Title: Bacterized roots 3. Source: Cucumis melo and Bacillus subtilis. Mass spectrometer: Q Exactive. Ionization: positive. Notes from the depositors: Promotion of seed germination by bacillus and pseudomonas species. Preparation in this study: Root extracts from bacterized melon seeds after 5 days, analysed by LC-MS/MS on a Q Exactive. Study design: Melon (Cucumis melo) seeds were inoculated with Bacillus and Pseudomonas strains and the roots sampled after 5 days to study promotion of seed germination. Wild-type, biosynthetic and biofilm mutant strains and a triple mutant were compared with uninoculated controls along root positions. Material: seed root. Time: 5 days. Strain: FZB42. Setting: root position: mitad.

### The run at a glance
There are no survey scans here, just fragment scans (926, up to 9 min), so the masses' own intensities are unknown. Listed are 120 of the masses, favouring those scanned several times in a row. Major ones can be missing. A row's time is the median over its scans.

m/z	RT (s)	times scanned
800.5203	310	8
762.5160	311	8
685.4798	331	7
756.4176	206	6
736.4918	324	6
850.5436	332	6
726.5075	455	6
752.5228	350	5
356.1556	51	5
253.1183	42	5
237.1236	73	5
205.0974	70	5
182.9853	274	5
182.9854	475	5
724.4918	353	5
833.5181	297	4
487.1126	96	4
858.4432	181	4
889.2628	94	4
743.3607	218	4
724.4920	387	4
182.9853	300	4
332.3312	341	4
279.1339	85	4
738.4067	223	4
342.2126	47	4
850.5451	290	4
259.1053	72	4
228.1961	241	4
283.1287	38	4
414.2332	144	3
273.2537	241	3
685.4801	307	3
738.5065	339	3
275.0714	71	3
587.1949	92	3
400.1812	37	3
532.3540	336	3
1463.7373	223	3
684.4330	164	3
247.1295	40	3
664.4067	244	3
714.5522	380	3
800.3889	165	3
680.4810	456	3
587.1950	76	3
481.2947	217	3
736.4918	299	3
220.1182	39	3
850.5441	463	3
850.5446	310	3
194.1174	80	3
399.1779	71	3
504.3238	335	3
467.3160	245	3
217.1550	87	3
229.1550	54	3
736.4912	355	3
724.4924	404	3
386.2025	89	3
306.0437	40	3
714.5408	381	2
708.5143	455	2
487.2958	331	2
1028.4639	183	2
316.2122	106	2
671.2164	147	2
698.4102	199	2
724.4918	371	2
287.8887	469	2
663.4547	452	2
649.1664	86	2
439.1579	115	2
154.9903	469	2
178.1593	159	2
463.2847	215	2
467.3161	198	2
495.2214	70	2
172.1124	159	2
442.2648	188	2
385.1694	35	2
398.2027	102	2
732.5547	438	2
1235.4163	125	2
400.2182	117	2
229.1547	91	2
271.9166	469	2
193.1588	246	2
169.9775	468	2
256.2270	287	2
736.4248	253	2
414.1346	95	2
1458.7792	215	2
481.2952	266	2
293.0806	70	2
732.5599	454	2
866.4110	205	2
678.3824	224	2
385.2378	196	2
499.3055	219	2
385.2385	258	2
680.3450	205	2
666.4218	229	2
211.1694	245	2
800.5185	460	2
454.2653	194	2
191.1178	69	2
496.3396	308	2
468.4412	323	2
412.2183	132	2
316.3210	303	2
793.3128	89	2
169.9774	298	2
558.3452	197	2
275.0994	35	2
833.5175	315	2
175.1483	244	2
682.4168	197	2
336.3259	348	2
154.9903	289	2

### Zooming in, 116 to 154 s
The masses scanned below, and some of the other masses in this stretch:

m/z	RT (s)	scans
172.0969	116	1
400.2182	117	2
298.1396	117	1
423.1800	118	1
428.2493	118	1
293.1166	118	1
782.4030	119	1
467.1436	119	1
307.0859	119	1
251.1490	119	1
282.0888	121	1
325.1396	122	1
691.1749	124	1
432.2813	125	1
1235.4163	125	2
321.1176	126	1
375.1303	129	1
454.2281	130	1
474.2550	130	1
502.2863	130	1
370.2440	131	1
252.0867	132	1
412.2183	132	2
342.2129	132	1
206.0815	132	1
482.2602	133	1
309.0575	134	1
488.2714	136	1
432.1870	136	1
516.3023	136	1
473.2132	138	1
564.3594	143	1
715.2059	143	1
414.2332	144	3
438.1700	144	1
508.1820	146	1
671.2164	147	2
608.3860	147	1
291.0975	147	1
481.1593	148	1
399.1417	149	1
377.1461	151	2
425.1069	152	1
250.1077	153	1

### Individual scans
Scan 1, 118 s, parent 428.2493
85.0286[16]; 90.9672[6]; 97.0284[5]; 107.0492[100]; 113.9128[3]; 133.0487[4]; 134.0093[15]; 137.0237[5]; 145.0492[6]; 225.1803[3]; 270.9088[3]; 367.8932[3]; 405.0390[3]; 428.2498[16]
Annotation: Likely formula C18H34O10 ([M+NH4]+, ion C18H38NO10+). A better scan would help confirm this.

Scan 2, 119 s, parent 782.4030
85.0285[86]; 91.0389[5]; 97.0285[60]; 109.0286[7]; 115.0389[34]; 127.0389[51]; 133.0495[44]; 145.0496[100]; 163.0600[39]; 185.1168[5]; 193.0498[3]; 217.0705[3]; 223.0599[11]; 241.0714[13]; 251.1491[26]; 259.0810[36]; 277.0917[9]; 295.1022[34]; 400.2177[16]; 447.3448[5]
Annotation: Likely formula C16H30O10 ([2M+NH4]+, ion C32H64NO20+). Class: Fatty Acyls. This ion alone may not settle the call.

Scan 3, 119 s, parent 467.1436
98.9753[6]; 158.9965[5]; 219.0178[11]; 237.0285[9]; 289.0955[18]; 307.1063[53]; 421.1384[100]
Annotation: Reads as metal adduct ion.

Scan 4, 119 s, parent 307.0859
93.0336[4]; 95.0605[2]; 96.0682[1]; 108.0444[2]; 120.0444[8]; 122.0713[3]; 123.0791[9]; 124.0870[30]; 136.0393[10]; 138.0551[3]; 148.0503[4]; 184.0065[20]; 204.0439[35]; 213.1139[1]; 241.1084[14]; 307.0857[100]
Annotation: Assigned product ions: 204.0439 C6H10N3O3S+, 124.0870 C6H10N3+. [M+H]+ of C13H14N4O3S, probably Cc1cc(C)nc(NS(=O)(=O)c2ccc(NC=O)cc2)n1. Class: Benzene and substituted derivatives.
Candidates for C13H14N4O3S [M+H]+, with the chance of each:
  0.73 Cc1cc(C)nc(NS(=O)(=O)c2ccc(NC=O)cc2)n1
  0.27 not listed

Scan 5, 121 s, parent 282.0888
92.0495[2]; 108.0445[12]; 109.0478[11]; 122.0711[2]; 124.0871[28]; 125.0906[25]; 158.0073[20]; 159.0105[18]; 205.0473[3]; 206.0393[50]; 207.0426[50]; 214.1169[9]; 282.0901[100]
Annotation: Fragments with one fitting formula: 124.0871 C6H10N3+, 108.0445 C6H6NO+.

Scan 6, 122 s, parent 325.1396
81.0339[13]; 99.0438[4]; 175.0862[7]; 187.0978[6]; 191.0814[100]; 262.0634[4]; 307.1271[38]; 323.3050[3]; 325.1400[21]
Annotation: Assigned product ions: 191.0814 C10H11N2O2+, 81.0339 C5H5O+. [M+H]+ of C15H20N2O6, probably Quinoxalinedione + 2Methyl +, Cc1cc2[nH]c(=O)c(=O)n(CC(O)C(O)C(O)CO)c2cc1C. Class: Diazanaphthalenes.
Candidates for C15H20N2O6 [M+H]+, with the chance of each:
  0.83 Quinoxalinedione + 2Methyl +, Cc1cc2[nH]c(=O)c(=O)n(CC(O)C(O)C(O)CO)c2cc1C
  0.17 not listed

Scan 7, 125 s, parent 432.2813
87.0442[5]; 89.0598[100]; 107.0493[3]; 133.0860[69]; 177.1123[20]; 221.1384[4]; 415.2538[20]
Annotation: Precursor loses NH3 to 415.2538. [M+NH4]+ of C18H38O10, probably Nonaethylene glycol, OCCOCCOCCOCCOCCOCCOCCOCCOCCO. Class: Organooxygen compounds.
Candidates for C18H38O10 [M+NH4]+, with the chance of each:
  0.88 Nonaethylene glycol, OCCOCCOCCOCCOCCOCCOCCOCCOCCO
  0.12 not listed

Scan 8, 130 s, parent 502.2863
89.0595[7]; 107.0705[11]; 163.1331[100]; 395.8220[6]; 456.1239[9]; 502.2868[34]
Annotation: Tentative composition C21H44NO12+.

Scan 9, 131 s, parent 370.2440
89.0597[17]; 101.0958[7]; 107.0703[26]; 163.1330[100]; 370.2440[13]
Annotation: Fragments with one fitting formula: 163.1330 C8H19O3+, 107.0703 C4H11O3+, 101.0958 C6H13O+, 89.0597 C4H9O2+. Possible markers: 89.0597 (polyethylene glycol unit). Formula candidates: C16H36NO8+, score 0.89. The first would be C16H32O8 as [M+NH4]+.

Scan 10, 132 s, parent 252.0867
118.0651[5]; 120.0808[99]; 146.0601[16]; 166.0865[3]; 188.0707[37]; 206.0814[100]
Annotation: Precursor loses CH2O2 to 206.0814, CH2O2 + H2O to 188.0707. [M+H]+ of C12H13NO5, probably n-carboxyacetyl-d-phenylalanine, O=C(O)CC(=O)NC(Cc1ccccc1)C(=O)O. Class: Carboxylic acids and derivatives.
Candidates for C12H13NO5 [M+H]+, with the chance of each:
  0.75 n-carboxyacetyl-d-phenylalanine, O=C(O)CC(=O)NC(Cc1ccccc1)C(=O)O
  0.25 not listed

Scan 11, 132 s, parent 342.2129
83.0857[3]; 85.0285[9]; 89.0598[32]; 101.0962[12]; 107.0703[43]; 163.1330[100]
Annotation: Likely CCCCOCCOCCOC1OC(CO)C(O)C(O)C1O or a close isomer (C14H28O8, [M+NH4]+). Class: Organooxygen compounds.

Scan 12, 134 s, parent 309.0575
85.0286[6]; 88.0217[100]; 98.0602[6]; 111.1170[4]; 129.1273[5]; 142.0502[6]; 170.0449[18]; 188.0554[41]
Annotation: Fragments with one fitting formula: 98.0602 C5H8NO+, 85.0286 C4H5O2+. Formula candidates: C10H17N2O5S2+, score 0.75. The first would be C10H16N2O5S2 as [M+H]+.

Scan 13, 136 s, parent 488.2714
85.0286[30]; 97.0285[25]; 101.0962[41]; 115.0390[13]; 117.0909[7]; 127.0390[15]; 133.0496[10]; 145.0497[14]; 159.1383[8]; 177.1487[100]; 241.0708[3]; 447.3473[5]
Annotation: Tentative composition C20H42NO12+.

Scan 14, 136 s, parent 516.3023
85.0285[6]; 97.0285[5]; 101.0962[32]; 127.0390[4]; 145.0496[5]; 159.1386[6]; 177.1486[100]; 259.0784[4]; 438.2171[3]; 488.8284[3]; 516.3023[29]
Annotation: Likely formula C22H42O12 ([M+NH4]+, ion C22H46NO12+).

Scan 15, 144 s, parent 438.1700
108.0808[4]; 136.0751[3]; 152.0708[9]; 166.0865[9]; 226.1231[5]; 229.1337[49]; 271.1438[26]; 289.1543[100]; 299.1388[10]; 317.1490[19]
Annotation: Formula candidates: C20H28N3O6S+, score 0.75. The first would be C20H27N3O6S as [M+H]+. If C20H28N3O6S+: assigned product ions: 317.1490 C17H21N2O4+, 299.1388 C17H19N2O3+, 289.1543 C16H21N2O3+, 271.1438 C16H19N2O2+, 229.1337 C14H17N2O+, 166.0865 C9H12NO2+.

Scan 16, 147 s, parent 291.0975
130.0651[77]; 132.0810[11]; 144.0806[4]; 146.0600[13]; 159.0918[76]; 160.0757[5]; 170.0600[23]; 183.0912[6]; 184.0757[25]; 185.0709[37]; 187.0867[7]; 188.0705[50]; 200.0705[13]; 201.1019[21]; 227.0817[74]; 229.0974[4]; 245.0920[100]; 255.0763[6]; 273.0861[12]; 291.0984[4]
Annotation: Precursor loses H2O to 273.0861, CH2O2 to 245.0920, CH2O2 + H2O to 227.0817. Tentatively Malonyltryptophan, O=C(O)CC(=O)NC(Cc1c[nH]c2ccccc12)C(=O)O (C14H14N2O5, [M+H]+). Class: Carboxylic acids and derivatives.
Candidates for C14H14N2O5 [M+H]+, with the chance of each:
  0.68 Malonyltryptophan, O=C(O)CC(=O)NC(Cc1c[nH]c2ccccc12)C(=O)O
  0.32 not listed

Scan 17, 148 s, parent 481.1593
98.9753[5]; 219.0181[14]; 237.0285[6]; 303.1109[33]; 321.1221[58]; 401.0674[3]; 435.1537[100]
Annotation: Precursor loses CH2O2 to 435.1537. Formula candidates: C16H35O12P2+, score 0.17.

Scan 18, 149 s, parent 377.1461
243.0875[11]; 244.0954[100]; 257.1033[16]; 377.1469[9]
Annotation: Tentatively Riboflavin, Cc1cc2nc3c(=O)[nH]c(=O)nc-3n(CC(O)C(O)C(O)CO)c2cc1C (C17H20N4O6, [M+H]+). A better scan would help confirm this.
Candidates for C17H20N4O6 [M+H]+, with the chance of each:
  0.67 Riboflavin, Cc1cc2nc3c(=O)[nH]c(=O)nc-3n(CC(O)C(O)C(O)CO)c2cc1C
  0.33 not listed

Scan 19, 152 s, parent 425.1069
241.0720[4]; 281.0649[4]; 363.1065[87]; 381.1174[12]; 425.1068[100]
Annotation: Precursor loses CO2 to 381.1174. Formula candidates: C13H22N4O10P+, score 0.75; C14H22ClN4O9+, score 0.10. The first would be C13H21N4O10P as [M+H]+.

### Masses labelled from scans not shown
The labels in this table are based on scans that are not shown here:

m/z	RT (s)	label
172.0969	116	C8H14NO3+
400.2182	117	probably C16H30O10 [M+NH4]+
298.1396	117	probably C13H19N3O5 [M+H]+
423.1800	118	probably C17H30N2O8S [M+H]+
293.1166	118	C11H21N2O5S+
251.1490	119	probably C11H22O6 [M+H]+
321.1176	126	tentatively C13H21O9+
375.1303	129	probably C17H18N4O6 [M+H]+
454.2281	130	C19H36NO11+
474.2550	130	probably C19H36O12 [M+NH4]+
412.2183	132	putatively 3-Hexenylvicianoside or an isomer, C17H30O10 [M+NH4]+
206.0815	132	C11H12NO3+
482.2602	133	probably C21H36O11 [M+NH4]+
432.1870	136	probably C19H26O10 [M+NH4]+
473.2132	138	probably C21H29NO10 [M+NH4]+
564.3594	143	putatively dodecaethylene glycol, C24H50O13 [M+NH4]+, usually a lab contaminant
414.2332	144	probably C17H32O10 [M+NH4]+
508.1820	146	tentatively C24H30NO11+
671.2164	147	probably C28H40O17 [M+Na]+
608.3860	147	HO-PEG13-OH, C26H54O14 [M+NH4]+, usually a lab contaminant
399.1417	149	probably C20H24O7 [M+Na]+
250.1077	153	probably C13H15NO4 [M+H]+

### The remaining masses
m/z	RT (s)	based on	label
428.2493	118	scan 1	probably C18H34O10 [M+NH4]+
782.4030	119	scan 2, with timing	probably [2M+NH4]+ of the molecule that gives 400.2182 (C16H30O10)
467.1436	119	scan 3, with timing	probably [M+2Na-H]+ of the molecule that gives 423.1800 (C17H30N2O8S)
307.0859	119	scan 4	likely Cc1cc(C)nc(NS(=O)(=O)c2ccc(NC=O)cc2)n1, C13H14N4O3S [M+H]+
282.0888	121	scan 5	not assigned
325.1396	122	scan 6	likely Quinoxalinedione + 2Methyl +, C15H20N2O6 [M+H]+
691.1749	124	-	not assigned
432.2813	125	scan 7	likely Nonaethylene glycol, C18H38O10 [M+NH4]+, usually a lab contaminant
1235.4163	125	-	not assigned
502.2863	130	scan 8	tentatively C21H44NO12+
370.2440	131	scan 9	not assigned
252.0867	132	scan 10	likely n-carboxyacetyl-d-phenylalanine, C12H13NO5 [M+H]+
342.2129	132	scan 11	likely CCCCOCCOCCOC1OC(CO)C(O)C(O)C1O or an isomer, C14H28O8 [M+NH4]+, usually a lab contaminant
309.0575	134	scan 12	not assigned
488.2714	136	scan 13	tentatively C20H42NO12+
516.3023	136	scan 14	probably C22H42O12 [M+NH4]+
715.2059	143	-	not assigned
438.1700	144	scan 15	not assigned
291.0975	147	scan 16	tentatively Malonyltryptophan, C14H14N2O5 [M+H]+
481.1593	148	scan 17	not assigned
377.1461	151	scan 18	tentatively Riboflavin, C17H20N4O6 [M+H]+
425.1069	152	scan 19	not assigned

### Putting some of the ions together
- At 117 s, 2 masses probably come from one molecule, C16H30O10: 400.2182 [M+NH4]+ and 782.4030 [2M+NH4]+.
- At 118 s, 2 masses probably come from one molecule, C17H30N2O8S: 423.1800 [M+H]+ and 467.1436 [M+2Na-H]+.